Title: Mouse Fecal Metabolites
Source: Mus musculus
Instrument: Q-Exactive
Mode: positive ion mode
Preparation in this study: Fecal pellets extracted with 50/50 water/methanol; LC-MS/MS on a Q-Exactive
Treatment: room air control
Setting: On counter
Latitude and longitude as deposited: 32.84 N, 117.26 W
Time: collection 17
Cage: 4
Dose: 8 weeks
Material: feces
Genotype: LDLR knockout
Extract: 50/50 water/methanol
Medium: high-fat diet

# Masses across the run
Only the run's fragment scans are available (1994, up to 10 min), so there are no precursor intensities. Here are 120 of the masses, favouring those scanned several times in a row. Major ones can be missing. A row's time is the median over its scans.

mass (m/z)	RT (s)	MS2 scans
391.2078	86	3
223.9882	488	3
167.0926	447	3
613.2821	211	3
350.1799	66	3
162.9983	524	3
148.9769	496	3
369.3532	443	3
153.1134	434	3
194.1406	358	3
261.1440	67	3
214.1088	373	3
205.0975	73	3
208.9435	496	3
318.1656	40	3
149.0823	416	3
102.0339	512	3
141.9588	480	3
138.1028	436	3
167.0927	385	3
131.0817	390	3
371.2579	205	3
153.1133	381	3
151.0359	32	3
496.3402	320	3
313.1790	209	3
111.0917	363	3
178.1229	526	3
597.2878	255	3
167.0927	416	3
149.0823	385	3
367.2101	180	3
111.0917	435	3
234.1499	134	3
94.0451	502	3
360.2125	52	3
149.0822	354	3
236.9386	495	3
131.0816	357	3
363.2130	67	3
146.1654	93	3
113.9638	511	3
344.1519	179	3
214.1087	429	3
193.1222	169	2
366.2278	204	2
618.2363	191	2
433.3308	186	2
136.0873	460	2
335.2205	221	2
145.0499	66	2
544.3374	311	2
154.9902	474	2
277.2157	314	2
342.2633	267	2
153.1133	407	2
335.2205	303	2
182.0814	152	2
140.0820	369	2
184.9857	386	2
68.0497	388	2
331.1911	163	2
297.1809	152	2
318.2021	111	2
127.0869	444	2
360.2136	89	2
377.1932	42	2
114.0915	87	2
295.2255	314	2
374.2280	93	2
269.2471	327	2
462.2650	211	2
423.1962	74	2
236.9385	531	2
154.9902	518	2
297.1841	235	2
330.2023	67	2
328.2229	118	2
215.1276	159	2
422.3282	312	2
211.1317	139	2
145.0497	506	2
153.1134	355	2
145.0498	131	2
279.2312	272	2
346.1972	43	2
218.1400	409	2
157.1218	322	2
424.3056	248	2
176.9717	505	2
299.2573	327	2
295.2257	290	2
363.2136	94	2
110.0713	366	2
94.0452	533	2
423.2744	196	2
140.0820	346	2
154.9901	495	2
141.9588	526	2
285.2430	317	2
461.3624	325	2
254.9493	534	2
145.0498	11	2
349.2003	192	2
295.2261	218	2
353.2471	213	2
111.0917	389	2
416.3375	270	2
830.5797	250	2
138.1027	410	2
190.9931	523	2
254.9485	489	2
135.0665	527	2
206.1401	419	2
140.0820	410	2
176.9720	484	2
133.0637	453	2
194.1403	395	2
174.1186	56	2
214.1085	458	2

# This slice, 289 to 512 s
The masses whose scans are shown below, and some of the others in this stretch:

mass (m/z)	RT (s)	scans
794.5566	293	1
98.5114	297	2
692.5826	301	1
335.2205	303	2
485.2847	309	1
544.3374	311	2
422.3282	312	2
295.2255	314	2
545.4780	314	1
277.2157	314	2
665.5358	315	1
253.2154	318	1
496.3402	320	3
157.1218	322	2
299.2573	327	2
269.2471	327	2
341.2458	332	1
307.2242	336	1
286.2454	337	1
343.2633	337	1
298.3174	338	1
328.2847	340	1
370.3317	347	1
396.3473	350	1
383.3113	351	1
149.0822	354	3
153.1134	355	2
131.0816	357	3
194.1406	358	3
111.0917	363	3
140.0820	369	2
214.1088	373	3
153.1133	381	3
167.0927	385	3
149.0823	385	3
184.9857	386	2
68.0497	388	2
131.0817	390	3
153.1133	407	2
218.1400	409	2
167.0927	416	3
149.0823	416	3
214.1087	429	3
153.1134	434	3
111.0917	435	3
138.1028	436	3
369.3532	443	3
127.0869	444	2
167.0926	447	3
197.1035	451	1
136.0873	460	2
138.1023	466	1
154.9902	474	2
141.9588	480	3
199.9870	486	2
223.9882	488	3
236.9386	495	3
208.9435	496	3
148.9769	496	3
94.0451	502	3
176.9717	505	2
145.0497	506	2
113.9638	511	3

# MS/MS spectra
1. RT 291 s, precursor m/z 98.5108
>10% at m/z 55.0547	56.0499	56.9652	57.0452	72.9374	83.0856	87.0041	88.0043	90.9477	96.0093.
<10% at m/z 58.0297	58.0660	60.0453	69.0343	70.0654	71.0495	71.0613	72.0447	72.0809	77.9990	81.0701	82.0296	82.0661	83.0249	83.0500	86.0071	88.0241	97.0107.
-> No formula scored well. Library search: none.

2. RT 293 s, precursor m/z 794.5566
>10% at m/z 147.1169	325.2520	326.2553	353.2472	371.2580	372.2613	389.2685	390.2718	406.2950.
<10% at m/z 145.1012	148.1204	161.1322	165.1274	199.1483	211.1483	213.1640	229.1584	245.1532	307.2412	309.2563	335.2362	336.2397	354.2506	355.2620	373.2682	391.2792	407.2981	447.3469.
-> Ion C48H76NO8+, likely [2M+NH4]+ of C24H36O4; structure open. (p = 0.76). Likely class: Steroids and steroid derivatives. Another ion of the same compound would help confirm this.
Annotated peaks:
145.1012 C11H13+
147.1169 C11H15+
307.2412 C23H31+
325.2520 C23H33O+
335.2362 C24H31O+
353.2472 C24H33O2+
371.2580 C24H35O3+
389.2685 C24H37O4+
406.2950 C24H40NO4+

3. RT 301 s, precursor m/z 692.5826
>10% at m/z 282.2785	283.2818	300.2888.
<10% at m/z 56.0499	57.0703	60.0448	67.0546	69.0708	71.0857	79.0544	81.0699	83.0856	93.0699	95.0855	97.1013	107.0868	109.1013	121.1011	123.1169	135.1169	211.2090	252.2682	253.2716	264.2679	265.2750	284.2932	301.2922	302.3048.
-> Candidate ion formulas, none certain: C42H78NO6+, score 0.50. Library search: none.

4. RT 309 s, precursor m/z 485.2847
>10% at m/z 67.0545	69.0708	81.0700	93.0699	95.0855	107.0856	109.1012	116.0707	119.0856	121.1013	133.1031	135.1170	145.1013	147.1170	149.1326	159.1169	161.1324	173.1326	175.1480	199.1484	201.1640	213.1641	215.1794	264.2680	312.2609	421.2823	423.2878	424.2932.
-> Low-mass fragments fit 173.1326 C13H17+, 161.1324 C12H17+, 159.1169 C12H15+, 149.1326 C11H17+, 147.1170 C11H15+, 145.1013 C11H13+, 135.1170 C10H15+, 121.1013 C9H13+, 119.0856 C9H11+, 116.0707 C5H10NO2+, 109.1012 C8H13+, 107.0856 C8H11+, 95.0855 C7H11+, 93.0699 C7H9+, 81.0700 C6H9+, 69.0708 C5H9+, 67.0545 C5H7+. Candidate ion formulas, none certain: C24H41N2O8+, score 0.17. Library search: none.

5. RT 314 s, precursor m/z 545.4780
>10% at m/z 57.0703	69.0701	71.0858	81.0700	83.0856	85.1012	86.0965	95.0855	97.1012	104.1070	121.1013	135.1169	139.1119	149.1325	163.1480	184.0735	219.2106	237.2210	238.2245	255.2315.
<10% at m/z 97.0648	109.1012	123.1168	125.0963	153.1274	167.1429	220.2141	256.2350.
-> Low-mass fragments fit 163.1480 C12H19+, 149.1325 C11H17+, 135.1169 C10H15+, 123.1168 C9H15+, 121.1013 C9H13+, 109.1012 C8H13+, 104.1070 C5H14NO+, 97.1012 C7H13+, 95.0855 C7H11+, 86.0965 C5H12N+, 85.1012 C6H13+, 83.0856 C6H11+, 81.0700 C6H9+, 71.0858 C5H11+, 69.0701 C5H9+, 57.0703 C4H9+. Often a marker: 104.1070 (choline); isomers are possible. No formula scored well. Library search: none.

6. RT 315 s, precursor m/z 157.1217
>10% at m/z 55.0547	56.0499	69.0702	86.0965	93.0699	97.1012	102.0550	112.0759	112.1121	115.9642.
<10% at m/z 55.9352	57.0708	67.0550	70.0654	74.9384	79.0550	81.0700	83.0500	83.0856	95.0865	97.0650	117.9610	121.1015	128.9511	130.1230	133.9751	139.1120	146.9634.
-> Mass differences fit C2H4O2 to 97.1012. Low-mass fragments fit 112.1121 C7H14N+, 97.1012 C7H13+, 95.0865 C7H11+, 86.0965 C5H12N+, 81.0700 C6H9+, 69.0702 C5H9+, 55.0547 C4H7+. Often a marker: 86.0965 (leucine or isoleucine immonium); isomers are possible. No formula scored well. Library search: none.

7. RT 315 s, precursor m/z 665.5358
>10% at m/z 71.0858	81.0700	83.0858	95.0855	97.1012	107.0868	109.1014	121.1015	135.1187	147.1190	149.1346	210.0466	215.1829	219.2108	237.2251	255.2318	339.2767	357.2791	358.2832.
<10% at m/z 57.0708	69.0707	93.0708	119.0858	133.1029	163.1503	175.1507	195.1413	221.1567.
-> Low-mass fragments fit 121.1015 C9H13+, 119.0858 C9H11+, 109.1014 C8H13+, 97.1012 C7H13+, 95.0855 C7H11+, 93.0708 C7H9+, 83.0858 C6H11+, 81.0700 C6H9+, 71.0858 C5H11+, 69.0707 C5H9+, 57.0708 C4H9+. No formula scored well. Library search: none.

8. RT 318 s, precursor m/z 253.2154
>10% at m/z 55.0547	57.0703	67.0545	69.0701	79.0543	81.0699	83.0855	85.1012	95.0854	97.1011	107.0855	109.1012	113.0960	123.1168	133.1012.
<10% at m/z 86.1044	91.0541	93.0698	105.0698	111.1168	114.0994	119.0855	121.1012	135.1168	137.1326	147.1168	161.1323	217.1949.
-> [M+H-H2O]+ of C16H30O3; best candidate, uncertain: 10-keto palmitic acid, CCCCCCC(=O)CCCCCCCCC(=O)O. (p = 0.58). Likely class: Fatty Acyls.
Annotated peaks:
55.0547 C4H7+
57.0703 C4H9+
67.0545 C5H7+
69.0701 C5H9+
79.0543 C6H7+
81.0699 C6H9+
83.0855 C6H11+
85.1012 C6H13+
91.0541 C7H7+
93.0698 C7H9+
95.0854 C7H11+
97.1011 C7H13+
105.0698 C8H9+
107.0855 C8H11+
109.1012 C8H13+
111.1168 C8H15+
113.0960 C7H13O+
119.0855 C9H11+
121.1012 C9H13+
123.1168 C9H15+
133.1012 C10H13+
135.1168 C10H15+
137.1326 C10H17+
217.1949 C16H25+
Structure candidates for C16H30O3 [M+H-H2O]+, most likely first:
0.58 10-keto palmitic acid, CCCCCCC(=O)CCCCCCCCC(=O)O
0.42 something else

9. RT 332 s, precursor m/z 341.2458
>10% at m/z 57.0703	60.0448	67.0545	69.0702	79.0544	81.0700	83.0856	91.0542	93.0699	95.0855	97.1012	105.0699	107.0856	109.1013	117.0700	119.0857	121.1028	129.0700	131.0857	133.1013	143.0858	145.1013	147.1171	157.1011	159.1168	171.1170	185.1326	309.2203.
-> Tentatively the lipid FA 22:6;O methyl ester (C23H34O3, [M+H-H2O]+). (p = 0.50).
Annotated peaks:
57.0703 C4H9+
67.0545 C5H7+
69.0702 C5H9+
79.0544 C6H7+
81.0700 C6H9+
83.0856 C6H11+
91.0542 C7H7+
93.0699 C7H9+
95.0855 C7H11+
97.1012 C7H13+
105.0699 C8H9+
107.0856 C8H11+
109.1013 C8H13+
117.0700 C9H9+
119.0857 C9H11+
129.0700 C10H9+
131.0857 C10H11+
133.1013 C10H13+
143.0858 C11H11+
145.1013 C11H13+
147.1171 C11H15+
157.1011 C12H13+
159.1168 C12H15+
171.1170 C13H15+
185.1326 C14H17+
309.2203 C22H29O+

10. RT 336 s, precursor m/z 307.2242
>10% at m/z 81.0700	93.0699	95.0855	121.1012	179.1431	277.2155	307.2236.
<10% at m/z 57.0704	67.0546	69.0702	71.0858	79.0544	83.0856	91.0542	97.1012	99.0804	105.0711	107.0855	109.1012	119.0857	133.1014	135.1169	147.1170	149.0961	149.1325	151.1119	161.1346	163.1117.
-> Low-mass fragments fit 109.1012 C8H13+, 107.0855 C8H11+, 97.1012 C7H13+, 95.0855 C7H11+, 93.0699 C7H9+, 91.0542 C7H7+, 83.0856 C6H11+, 81.0700 C6H9+, 79.0544 C6H7+, 71.0858 C5H11+, 69.0702 C5H9+, 67.0546 C5H7+, 57.0704 C4H9+. Often a marker: 91.0542 (benzyl or tropylium); isomers are possible. No formula scored well. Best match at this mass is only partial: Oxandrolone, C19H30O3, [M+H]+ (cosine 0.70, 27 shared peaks).

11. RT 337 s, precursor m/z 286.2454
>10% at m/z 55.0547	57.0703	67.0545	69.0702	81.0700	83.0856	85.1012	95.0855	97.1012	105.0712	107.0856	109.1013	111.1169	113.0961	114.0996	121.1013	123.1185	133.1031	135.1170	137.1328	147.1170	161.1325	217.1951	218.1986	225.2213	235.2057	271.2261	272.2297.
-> Low-mass fragments fit 85.1012 C6H13+, 83.0856 C6H11+, 81.0700 C6H9+, 69.0702 C5H9+, 67.0545 C5H7+, 57.0703 C4H9+, 55.0547 C4H7+. No formula scored well. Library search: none.

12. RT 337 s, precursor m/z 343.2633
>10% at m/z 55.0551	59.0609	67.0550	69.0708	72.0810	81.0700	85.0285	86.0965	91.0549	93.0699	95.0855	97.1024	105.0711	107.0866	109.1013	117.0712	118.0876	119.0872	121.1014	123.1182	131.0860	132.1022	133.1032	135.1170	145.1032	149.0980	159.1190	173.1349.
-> Low-mass fragments fit 135.1170 C10H15+, 131.0860 C10H11+, 121.1014 C9H13+, 109.1013 C8H13+, 107.0866 C8H11+, 97.1024 C7H13+, 95.0855 C7H11+, 93.0699 C7H9+, 91.0549 C7H7+, 86.0965 C5H12N+, 85.0285 C4H5O2+, 81.0700 C6H9+, 72.0810 C4H10N+, 69.0708 C5H9+, 67.0550 C5H7+, 59.0609 C2H7N2+, 55.0551 C4H7+. Often a marker: 91.0549 (benzyl or tropylium), 86.0965 (leucine or isoleucine immonium); isomers are possible. No formula scored well. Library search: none.

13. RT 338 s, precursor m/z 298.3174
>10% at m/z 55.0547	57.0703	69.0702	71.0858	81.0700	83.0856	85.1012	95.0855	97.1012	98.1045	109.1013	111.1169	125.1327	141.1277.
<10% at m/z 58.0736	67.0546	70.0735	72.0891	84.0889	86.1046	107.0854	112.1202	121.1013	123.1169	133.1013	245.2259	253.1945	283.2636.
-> Best ion formula, uncertain: C20H41O+. What was isolated is the M+1 isotope of that ion. (p = 0.84)

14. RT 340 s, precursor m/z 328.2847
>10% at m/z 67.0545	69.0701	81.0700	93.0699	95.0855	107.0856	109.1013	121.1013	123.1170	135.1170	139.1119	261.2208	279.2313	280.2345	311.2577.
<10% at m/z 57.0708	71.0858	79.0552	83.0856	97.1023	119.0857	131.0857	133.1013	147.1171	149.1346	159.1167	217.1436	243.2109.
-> Tentatively the lipid FA 18:2;O methyl ester (C19H34O3, [M+NH4]+). (p = 0.58).
Annotated peaks:
57.0708 C4H9+
67.0545 C5H7+
69.0701 C5H9+
71.0858 C5H11+
79.0552 C6H7+
81.0700 C6H9+
83.0856 C6H11+
93.0699 C7H9+
95.0855 C7H11+
97.1023 C7H13+
107.0856 C8H11+
109.1013 C8H13+
119.0857 C9H11+
121.1013 C9H13+
123.1170 C9H15+
131.0857 C10H11+
133.1013 C10H13+
135.1170 C10H15+
139.1119 C9H15O+
147.1171 C11H15+
159.1167 C12H15+
243.2109 C18H27+
261.2208 C18H29O+
279.2313 C18H31O2+
311.2577 C19H35O3+

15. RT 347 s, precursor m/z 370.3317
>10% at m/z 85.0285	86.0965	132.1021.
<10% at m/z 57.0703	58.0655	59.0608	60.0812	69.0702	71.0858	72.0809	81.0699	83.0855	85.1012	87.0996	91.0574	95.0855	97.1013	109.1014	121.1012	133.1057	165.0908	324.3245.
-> Ion C22H44NO3+, likely [M+H]+ of C22H43NO3; structure open. (p = 0.98).
Annotated peaks:
57.0703 C4H9+
85.0285 C4H5O2+
86.0965 C5H12N+
95.0855 C7H11+
132.1021 C6H14NO2+

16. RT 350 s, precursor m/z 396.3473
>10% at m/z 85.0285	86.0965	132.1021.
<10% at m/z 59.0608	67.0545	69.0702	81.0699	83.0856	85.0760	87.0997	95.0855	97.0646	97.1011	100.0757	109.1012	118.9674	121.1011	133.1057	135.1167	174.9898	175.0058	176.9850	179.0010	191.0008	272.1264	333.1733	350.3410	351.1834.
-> Ion C24H46NO3+, likely [M+H]+ of C24H45NO3; structure open. (p = 0.95).
Annotated peaks:
69.0702 C5H9+
85.0285 C4H5O2+
86.0965 C5H12N+
100.0757 C5H10NO+
132.1021 C6H14NO2+

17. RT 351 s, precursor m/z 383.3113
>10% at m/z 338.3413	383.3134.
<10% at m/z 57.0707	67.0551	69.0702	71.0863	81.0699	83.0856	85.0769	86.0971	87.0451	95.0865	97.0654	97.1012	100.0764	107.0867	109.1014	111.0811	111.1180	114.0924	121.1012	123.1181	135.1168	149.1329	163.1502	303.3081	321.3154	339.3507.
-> Low-mass fragments fit 149.1329 C11H17+, 135.1168 C10H15+, 121.1012 C9H13+, 114.0924 C6H12NO+, 111.1180 C8H15+, 111.0811 C7H11O+, 109.1014 C8H13+, 107.0867 C8H11+, 100.0764 C5H10NO+, 97.1012 C7H13+, 97.0654 C6H9O+, 95.0865 C7H11+, 87.0451 C4H7O2+, 86.0971 C5H12N+, 85.0769 C4H9N2+, 83.0856 C6H11+, 81.0699 C6H9+, 71.0863 C5H11+, 69.0702 C5H9+, 67.0551 C5H7+, 57.0707 C4H9+. No formula scored well. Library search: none.

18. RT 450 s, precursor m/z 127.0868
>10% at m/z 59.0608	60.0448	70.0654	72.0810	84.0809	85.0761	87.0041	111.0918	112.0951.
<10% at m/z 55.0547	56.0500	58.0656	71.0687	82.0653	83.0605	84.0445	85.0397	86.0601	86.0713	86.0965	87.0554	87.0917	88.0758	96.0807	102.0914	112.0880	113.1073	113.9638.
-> Ion formula C6H11N2O+; adduct and structure open.

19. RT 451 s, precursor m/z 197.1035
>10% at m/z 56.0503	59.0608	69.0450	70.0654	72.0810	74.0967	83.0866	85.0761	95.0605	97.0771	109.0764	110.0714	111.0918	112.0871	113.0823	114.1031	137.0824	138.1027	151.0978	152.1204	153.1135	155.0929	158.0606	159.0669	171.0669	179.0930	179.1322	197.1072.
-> Best ion formula, uncertain: C8H13N4O2+. (p = 0.72).
Annotated peaks:
56.0503 C3H6N+
59.0608 C2H7N2+
69.0450 C3H5N2+
70.0654 C4H8N+
72.0810 C4H10N+
83.0866 C6H11+
85.0761 C4H9N2+
95.0605 C5H7N2+
97.0771 C5H9N2+
109.0764 C6H9N2+
110.0714 C5H8N3+
111.0918 C6H11N2+
112.0871 C5H10N3+
113.0823 C4H9N4+
114.1031 C5H12N3+
137.0824 C6H9N4+
138.1027 C7H12N3+
151.0978 C7H11N4+
153.1135 C7H13N4+
155.0929 C6H11N4O+
179.0930 C8H11N4O+

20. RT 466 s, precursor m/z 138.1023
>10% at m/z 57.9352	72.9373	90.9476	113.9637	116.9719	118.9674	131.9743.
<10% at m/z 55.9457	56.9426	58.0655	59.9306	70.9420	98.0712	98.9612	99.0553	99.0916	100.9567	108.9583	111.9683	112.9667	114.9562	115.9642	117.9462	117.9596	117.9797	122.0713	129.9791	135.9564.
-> Best ion formula, uncertain: C7H12N3+. Some main peaks are unassigned, so the spectrum may be mixed.

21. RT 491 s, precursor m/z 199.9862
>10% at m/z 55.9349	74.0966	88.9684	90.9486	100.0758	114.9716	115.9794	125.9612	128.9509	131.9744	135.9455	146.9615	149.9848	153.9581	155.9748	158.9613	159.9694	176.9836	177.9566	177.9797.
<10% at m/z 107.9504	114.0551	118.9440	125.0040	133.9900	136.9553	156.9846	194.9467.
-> Likely inorganic or metal-containing ion. (p = 0.80)

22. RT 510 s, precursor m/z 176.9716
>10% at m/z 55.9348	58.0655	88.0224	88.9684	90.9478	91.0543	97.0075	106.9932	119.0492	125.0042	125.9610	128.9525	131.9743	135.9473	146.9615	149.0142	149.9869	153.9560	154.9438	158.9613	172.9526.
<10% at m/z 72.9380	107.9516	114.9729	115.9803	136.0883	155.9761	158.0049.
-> Likely inorganic or metal-containing ion. (p = 0.80)

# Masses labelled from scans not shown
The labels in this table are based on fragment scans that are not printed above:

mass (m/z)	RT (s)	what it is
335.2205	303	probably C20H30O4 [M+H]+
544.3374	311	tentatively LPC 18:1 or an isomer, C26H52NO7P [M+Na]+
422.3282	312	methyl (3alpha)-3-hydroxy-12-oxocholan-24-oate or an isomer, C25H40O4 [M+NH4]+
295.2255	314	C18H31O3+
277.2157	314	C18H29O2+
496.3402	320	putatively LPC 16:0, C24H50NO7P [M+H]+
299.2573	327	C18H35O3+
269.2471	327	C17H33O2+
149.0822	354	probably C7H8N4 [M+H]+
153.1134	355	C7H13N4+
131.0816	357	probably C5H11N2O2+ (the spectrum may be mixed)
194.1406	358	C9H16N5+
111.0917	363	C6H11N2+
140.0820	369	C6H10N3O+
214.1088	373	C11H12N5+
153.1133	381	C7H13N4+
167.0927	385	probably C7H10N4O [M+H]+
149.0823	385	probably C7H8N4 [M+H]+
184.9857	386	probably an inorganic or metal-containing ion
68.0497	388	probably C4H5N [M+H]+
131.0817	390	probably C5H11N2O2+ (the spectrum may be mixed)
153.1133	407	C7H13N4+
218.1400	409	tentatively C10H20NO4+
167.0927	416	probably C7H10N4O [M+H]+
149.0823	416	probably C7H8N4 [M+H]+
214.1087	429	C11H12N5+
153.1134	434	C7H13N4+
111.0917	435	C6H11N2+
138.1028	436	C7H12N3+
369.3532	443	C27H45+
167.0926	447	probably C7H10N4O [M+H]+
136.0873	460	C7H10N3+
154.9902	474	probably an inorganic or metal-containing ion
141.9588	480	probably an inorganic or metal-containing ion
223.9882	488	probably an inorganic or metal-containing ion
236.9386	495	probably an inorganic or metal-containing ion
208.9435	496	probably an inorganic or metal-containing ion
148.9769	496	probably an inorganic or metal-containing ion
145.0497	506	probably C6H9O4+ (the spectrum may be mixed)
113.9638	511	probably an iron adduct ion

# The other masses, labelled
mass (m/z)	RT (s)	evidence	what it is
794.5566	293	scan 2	probably C24H36O4 [2M+NH4]+
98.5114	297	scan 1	unassigned
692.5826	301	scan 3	unassigned
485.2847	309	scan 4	unassigned
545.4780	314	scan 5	unassigned
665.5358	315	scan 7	unassigned
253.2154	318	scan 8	tentatively 10-keto palmitic acid, C16H30O3 [M+H-H2O]+
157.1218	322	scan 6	unassigned
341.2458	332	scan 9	tentatively FA 22:6;O methyl ester, C23H34O3 [M+H-H2O]+
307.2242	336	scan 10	unassigned
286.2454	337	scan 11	unassigned
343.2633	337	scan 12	unassigned
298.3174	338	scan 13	perhaps an isotope peak of C20H41O+
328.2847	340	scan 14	tentatively FA 18:2;O methyl ester, C19H34O3 [M+NH4]+
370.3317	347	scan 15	probably C22H43NO3 [M+H]+
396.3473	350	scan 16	probably C24H45NO3 [M+H]+
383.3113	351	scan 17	unassigned
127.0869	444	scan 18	probably C6H11N2O+
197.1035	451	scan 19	tentatively C8H13N4O2+
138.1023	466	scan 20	tentatively C7H12N3+ (the spectrum may be mixed)
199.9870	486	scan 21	probably an inorganic or metal-containing ion
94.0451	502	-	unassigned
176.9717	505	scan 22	probably an inorganic or metal-containing ion